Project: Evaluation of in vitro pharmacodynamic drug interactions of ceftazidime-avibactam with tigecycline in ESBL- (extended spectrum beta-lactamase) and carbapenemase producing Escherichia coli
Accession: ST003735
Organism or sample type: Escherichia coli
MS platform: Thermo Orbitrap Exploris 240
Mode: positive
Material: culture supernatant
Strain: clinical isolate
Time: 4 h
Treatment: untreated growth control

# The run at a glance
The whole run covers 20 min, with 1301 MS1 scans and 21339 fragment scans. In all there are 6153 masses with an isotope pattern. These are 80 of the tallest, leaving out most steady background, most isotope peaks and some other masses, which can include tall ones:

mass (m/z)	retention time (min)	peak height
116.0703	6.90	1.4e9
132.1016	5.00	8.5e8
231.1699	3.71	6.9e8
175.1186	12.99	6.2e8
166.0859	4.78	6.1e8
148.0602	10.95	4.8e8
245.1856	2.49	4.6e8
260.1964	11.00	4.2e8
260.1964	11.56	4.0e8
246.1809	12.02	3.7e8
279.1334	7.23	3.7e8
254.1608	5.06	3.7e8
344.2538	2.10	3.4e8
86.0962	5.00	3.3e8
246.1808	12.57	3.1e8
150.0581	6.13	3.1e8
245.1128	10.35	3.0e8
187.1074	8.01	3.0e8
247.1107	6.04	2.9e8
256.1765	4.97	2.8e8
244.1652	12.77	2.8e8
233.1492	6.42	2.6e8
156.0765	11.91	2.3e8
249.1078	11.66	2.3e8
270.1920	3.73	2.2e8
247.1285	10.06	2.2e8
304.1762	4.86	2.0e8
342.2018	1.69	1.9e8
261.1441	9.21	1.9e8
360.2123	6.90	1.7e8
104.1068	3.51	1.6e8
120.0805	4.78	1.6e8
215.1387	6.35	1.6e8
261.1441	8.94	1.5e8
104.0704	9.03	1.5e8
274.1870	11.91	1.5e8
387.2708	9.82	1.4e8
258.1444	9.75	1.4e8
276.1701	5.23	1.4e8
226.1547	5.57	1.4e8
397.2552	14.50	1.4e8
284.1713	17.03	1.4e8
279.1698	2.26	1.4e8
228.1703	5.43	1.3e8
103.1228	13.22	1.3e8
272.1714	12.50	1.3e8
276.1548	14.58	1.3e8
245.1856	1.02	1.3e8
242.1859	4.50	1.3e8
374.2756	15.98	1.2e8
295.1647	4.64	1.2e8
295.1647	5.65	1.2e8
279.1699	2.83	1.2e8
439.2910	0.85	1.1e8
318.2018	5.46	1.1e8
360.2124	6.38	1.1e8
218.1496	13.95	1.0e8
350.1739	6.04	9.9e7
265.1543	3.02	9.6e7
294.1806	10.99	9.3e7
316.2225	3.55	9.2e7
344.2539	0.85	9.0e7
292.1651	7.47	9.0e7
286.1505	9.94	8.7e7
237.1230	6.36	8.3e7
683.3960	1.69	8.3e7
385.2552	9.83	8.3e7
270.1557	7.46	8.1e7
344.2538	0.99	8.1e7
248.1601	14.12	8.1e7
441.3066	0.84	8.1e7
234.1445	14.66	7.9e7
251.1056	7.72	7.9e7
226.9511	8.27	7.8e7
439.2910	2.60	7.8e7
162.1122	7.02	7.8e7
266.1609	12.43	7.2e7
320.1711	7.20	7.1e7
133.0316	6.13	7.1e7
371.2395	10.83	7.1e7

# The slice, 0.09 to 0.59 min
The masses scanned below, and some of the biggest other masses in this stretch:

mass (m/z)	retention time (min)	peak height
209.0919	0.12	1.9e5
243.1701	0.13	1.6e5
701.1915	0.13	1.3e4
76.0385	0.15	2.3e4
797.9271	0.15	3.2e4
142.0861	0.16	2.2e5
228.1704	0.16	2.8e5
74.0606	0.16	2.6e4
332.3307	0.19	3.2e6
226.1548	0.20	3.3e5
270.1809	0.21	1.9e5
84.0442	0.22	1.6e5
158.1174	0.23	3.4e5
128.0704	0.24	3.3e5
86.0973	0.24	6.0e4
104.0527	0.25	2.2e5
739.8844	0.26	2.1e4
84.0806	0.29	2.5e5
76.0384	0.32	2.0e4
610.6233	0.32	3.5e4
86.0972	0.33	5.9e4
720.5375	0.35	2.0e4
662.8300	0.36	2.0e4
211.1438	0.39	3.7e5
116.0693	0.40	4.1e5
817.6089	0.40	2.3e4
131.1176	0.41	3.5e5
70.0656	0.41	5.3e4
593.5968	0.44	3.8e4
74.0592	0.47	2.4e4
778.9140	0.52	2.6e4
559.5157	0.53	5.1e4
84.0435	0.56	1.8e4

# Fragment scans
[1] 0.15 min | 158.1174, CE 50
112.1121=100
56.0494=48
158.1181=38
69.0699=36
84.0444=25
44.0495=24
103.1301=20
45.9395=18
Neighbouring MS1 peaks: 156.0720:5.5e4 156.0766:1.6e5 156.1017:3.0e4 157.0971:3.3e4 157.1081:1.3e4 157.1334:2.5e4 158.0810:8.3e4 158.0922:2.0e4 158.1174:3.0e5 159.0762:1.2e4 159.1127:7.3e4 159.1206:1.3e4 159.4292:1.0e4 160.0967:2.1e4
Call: Ion C8H16NO2+, likely [M+H]+ of C8H15NO2; structure open. Likely class: Carboxylic acids and derivatives.
Fragment ions:
m/z 44.0495 C2H6N+ (C6H10O2 lost)
m/z 56.0494 C3H6N+ (C5H10O2 lost)
m/z 69.0699 C5H9+ (C3H7NO2 lost)
m/z 84.0444 C4H6NO+ (C4H10O lost)
m/z 112.1121 C7H14N+ (CH2O2 lost)
m/z 158.1181 precursor
Possible structures for C8H15NO2 [M+H]+ (probability):
15% 2-(ethenylamino)-4-methylpentanoic acid, C=CNC(CC(C)C)C(=O)O
9% 2-methyl-4-(2-methylpropyl)-1,3-oxazolidin-5-one, CC(C)CC1NC(C)OC1=O
6% 2-(pentylideneamino)propanoic acid, CCCCC=NC(C)C(=O)O
5% C=CNC(C(=O)O)C(C)CC (in silico)
65% something else

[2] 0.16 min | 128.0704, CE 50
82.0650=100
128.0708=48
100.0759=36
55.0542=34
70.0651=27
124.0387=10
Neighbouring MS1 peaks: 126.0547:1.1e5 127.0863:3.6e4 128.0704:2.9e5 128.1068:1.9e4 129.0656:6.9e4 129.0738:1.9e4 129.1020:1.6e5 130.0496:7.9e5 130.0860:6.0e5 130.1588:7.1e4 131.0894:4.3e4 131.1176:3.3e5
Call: Composition C6H10NO2+; not identified further.
Fragment ions:
m/z 55.0542 C4H7+ (C2H3NO2 lost)
m/z 70.0651 C4H8N+ (C2H2O2 lost)
m/z 82.0650 C5H8N+ (CH2O2 lost)
m/z 100.0759 C5H10NO+ (CO lost)
m/z 128.0708 precursor

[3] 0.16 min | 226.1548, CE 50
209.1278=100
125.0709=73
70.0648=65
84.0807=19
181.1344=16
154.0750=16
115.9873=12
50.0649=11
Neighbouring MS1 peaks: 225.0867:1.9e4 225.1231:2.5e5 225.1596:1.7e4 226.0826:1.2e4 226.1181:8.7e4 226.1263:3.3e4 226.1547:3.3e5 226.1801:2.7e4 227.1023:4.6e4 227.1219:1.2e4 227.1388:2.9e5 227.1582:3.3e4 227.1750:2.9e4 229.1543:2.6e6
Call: Ion C11H20N3O2+, likely [M+H]+ of C11H19N3O2; structure open. Likely class: Carboxylic acids and derivatives.
Fragment ions:
m/z 70.0648 C4H8N+ (C7H12N2O2 lost)
m/z 84.0807 C5H10N+ (C6H10N2O2 lost)
m/z 125.0709 C6H9N2O+ (C5H11NO lost)
m/z 209.1278 C11H17N2O2+ (NH3 lost)

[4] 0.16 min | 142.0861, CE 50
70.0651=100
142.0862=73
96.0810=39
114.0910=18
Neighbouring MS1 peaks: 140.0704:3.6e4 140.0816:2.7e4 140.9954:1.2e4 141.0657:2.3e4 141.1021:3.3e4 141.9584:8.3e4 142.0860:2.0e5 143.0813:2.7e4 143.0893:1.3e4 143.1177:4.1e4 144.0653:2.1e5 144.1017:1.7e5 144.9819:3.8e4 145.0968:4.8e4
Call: Composition C7H12NO2+; not identified further.
Fragment ions:
m/z 70.0651 C4H8N+ (C3H4O2 lost)
m/z 96.0810 C6H10N+ (CH2O2 lost)
m/z 114.0910 C6H12NO+ (CO lost)
m/z 142.0862 precursor
Possible structures for C7H11NO2 [M+H]+ (probability):
14% CC1OC(=O)C2CCCN12
86% something else

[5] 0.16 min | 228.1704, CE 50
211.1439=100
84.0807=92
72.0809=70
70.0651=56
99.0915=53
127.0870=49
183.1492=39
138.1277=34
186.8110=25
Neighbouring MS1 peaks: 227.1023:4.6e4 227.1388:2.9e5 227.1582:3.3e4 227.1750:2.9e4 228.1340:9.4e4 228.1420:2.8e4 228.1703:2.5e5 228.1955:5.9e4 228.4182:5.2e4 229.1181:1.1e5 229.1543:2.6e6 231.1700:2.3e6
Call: Composition C11H22N3O2+; not identified further.
Fragment ions:
m/z 70.0651 C4H8N+ (C7H14N2O2 lost)
m/z 72.0809 C4H10N+ (C7H12N2O2 lost)
m/z 84.0807 C5H10N+ (C6H12N2O2 lost)
m/z 99.0915 C5H11N2+ (C6H11NO2 lost)
m/z 127.0870 C6H11N2O+ (C5H11NO lost)
m/z 138.1277 C9H16N+ (C2H6N2O2 lost)
m/z 183.1492 C10H19N2O+ (CH3NO lost)
m/z 211.1439 C11H19N2O2+ (NH3 lost)

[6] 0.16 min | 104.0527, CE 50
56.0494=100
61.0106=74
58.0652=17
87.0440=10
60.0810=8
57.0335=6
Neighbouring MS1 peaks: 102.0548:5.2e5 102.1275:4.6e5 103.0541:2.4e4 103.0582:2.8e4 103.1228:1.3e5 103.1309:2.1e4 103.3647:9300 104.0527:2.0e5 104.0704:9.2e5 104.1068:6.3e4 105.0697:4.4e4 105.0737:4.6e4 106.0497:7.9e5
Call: Composition C4H10NS+; not identified further. May be an in-source fragment.
Fragment ions:
m/z 56.0494 C3H6N+ (CH4S lost)
m/z 58.0652 C3H8N+ (CH2S lost)
m/z 60.0810 C3H10N+ (CS lost)
m/z 61.0106 C2H5S+ (C2H5N lost)

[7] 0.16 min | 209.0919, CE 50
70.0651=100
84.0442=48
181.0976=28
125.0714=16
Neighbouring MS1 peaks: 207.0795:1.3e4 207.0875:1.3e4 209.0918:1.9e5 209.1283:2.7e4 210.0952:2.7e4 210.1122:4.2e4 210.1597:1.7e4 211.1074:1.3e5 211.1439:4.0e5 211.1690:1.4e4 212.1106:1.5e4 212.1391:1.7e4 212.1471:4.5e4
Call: Composition C10H13N2O3+; not identified further. Likely class: Carboxylic acids and derivatives.
Fragment ions:
m/z 70.0651 C4H8N+ (C6H5NO3 lost)
m/z 84.0442 C4H6NO+ (C6H7NO2 lost)
m/z 125.0714 C6H9N2O+ (C4H4O2 lost)
m/z 181.0976 C9H13N2O2+ (CO lost)
Possible structures (probability):
21% 1,7-diazatricyclo[7.3.0.03,7]dodecane-2,6,8-trione, O=C1C2CCC(=O)N2C(=O)C2CCCN12 as [M+H]+
10% Cyclo(Pro-Glu), O=C(O)CCC1NC(=O)C2CCCN2C1=O as [M+H-H2O]+
6% PyroGlu-Pro, O=C1CCC(C(=O)N2CCCC2C(=O)O)N1 as [M+H-H2O]+
63% something else

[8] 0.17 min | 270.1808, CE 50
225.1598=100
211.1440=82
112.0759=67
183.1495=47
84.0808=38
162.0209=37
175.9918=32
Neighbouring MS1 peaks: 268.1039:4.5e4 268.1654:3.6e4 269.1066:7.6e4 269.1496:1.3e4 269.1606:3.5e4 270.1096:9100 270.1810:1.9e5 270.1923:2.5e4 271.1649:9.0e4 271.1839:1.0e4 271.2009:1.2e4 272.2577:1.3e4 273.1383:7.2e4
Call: Tentative composition C13H24N3O3+.
Fragment ions:
m/z 84.0808 C5H10N+ (C8H14N2O3 lost)
m/z 112.0759 C6H10NO+ (C7H14N2O2 lost)
m/z 183.1495 C10H19N2O+ (C3H5NO2 lost)
m/z 211.1440 C11H19N2O2+ (C2H5NO lost)
m/z 225.1598 C12H21N2O2+ (CH3NO lost)

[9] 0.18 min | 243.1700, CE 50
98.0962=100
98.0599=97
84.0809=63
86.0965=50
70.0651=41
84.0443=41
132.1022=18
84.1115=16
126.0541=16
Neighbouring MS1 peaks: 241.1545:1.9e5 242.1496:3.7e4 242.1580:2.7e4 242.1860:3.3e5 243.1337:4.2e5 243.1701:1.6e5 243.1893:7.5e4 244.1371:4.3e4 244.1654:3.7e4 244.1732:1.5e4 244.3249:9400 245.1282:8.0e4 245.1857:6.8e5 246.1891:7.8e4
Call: Composition C12H23N2O3+; not identified further.
Fragment ions:
m/z 70.0651 C4H8N+ (C8H15NO3 lost)
m/z 84.0443 C4H6NO+ (C8H17NO2 lost)
m/z 84.0809 C5H10N+ (C7H13NO3 lost)
m/z 86.0965 C5H12N+ (C7H11NO3 lost)
m/z 98.0599 C5H8NO+ (C7H15NO2 lost)
m/z 98.0962 C6H12N+ (C6H11NO3 lost)
m/z 126.0541 C6H8NO2+ (C6H15NO lost)
m/z 132.1022 C6H14NO2+ (C6H9NO lost)

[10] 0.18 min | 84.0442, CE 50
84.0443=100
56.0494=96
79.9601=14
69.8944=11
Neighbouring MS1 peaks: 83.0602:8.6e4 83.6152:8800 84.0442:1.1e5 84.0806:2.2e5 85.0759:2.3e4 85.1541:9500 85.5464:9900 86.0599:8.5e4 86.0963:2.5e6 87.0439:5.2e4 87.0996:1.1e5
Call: Composition C4H6NO+; not identified further. May be an in-source fragment.
Fragment ions:
m/z 56.0494 C3H6N+ (CO lost)
m/z 84.0443 precursor

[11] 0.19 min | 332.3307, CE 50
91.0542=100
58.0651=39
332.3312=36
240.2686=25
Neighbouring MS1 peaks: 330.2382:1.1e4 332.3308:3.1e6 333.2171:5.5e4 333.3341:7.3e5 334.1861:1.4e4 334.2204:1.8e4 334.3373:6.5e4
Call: Benzyl-dimethyl-tetradecylammonium, CCCCCCCCCCCCCC[N+](C)(C)Cc1ccccc1 or a close isomer (C23H42N, [M]+).
Fragment ions:
m/z 58.0651 C3H8N+
m/z 91.0542 C7H7+
m/z 240.2686 C16H34N+ (C7H8 lost)
m/z 332.3312 precursor

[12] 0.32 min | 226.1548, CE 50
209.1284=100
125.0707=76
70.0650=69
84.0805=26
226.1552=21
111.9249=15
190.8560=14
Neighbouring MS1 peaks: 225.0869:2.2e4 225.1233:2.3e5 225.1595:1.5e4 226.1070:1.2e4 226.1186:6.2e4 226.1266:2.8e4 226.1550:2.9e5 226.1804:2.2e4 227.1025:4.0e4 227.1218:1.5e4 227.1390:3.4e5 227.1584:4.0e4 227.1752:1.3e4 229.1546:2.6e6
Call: Ion C11H20N3O2+, likely [M+H]+ of C11H19N3O2; structure open. Likely class: Carboxylic acids and derivatives.
Fragment ions:
m/z 70.0650 C4H8N+ (C7H12N2O2 lost)
m/z 84.0805 C5H10N+ (C6H10N2O2 lost)
m/z 125.0707 C6H9N2O+ (C5H11NO lost)
m/z 209.1284 C11H17N2O2+ (NH3 lost)
m/z 226.1552 precursor

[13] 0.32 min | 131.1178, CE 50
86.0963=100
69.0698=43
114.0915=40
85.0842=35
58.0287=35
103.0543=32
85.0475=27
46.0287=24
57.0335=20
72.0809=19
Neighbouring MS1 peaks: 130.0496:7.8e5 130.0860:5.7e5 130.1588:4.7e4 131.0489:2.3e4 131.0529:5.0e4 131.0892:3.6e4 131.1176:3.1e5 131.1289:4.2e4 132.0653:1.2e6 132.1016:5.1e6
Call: Ion C6H15N2O+, likely [M+H]+ of C6H14N2O; structure open. Likely class: Carboxylic acids and derivatives.
Fragment ions:
m/z 46.0287 CH4NO+ (C5H11N lost)
m/z 57.0335 C3H5O+ (C3H10N2 lost)
m/z 58.0287 C2H4NO+ (C4H11N lost)
m/z 69.0698 C5H9+ (CH6N2O lost)
m/z 72.0809 C4H10N+ (C2H5NO lost)
m/z 86.0963 C5H12N+ (CH3NO lost)
m/z 114.0915 C6H12NO+ (NH3 lost)
Possible structures for C6H14N2O [M+H]+ (probability):
45% N-(5-aminopentyl)formamide, NCCCCCNC=O
55% something else

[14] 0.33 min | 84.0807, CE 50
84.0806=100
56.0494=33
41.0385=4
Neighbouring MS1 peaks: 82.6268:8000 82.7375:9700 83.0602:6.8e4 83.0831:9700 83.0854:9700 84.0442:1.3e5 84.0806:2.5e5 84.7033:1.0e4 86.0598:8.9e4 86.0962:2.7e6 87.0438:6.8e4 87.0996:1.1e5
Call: Composition C5H10N+; not identified further.
Fragment ions:
m/z 41.0385 C3H5+ (C2H5N lost)
m/z 56.0494 C3H6N+ (C2H4 lost)
m/z 84.0806 precursor

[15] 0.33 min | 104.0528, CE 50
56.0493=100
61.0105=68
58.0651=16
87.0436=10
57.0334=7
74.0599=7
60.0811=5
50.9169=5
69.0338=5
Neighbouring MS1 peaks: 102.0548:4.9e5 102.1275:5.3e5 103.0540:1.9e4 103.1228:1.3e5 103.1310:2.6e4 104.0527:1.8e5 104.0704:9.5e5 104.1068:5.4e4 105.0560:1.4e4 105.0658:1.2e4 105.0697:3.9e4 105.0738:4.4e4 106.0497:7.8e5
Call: Composition C4H10NS+; not identified further. May be an in-source fragment.
Fragment ions:
m/z 56.0493 C3H6N+ (CH4S lost)
m/z 58.0651 C3H8N+ (CH2S lost)
m/z 60.0811 C3H10N+ (CS lost)
m/z 61.0105 C2H5S+ (C2H5N lost)

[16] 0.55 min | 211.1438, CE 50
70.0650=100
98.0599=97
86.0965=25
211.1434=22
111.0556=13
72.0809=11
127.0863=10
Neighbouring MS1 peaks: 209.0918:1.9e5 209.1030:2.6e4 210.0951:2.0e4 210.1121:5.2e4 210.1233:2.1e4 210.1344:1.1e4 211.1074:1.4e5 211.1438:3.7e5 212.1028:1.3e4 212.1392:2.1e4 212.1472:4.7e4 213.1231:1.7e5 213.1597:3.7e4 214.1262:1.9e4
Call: Composition C11H19N2O2+; not identified further. Likely class: Carboxylic acids and derivatives.
Fragment ions:
m/z 70.0650 C4H8N+ (C7H11NO2 lost)
m/z 72.0809 C4H10N+ (C7H9NO2 lost)
m/z 86.0965 C5H12N+ (C6H7NO2 lost)
m/z 98.0599 C5H8NO+ (C6H11NO lost)
m/z 111.0556 C5H7N2O+ (C6H12O lost)
m/z 127.0863 C6H11N2O+ (C5H8O lost)
m/z 211.1434 precursor

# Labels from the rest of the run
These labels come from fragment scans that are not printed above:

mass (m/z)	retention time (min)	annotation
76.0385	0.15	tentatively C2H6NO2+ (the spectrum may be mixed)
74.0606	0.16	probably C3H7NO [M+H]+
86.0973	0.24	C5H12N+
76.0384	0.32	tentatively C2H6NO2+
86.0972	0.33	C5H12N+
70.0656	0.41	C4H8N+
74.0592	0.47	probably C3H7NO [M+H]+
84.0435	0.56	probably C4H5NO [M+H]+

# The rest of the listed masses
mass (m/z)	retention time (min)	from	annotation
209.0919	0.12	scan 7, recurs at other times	C10H13N2O3+ (perhaps background, or a peak's tail)
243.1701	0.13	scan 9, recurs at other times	C12H23N2O3+ (perhaps background, or a peak's tail)
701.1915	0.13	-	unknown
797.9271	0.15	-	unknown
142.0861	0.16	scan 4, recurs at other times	C7H12NO2+ (perhaps background, or a peak's tail)
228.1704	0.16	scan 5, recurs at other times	C11H22N3O2+ (perhaps background, or a peak's tail)
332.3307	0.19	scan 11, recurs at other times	Benzyl-dimethyl-tetradecylammonium or an isomer, C23H42N [M]+, usually a lab contaminant (perhaps background, or a peak's tail)
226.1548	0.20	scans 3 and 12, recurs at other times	probably C11H19N3O2 [M+H]+ (perhaps background, or a peak's tail)
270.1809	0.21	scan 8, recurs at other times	tentatively C13H24N3O3+ (perhaps background, or a peak's tail)
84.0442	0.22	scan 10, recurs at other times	C4H6NO+ (perhaps background, or a peak's tail)
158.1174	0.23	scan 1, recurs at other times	probably C8H15NO2 [M+H]+ (perhaps background, or a peak's tail)
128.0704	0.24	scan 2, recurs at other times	C6H10NO2+ (perhaps background, or a peak's tail)
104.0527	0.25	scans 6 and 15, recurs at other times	C4H10NS+ (perhaps background, or a peak's tail)
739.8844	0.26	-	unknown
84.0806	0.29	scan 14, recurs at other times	C5H10N+ (perhaps background, or a peak's tail)
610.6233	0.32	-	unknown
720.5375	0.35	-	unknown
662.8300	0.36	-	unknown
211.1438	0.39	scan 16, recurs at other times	C11H19N2O2+ (perhaps background, or a peak's tail)
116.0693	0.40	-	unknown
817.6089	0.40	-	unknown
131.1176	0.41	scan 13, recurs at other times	probably C6H14N2O [M+H]+ (perhaps background, or a peak's tail)
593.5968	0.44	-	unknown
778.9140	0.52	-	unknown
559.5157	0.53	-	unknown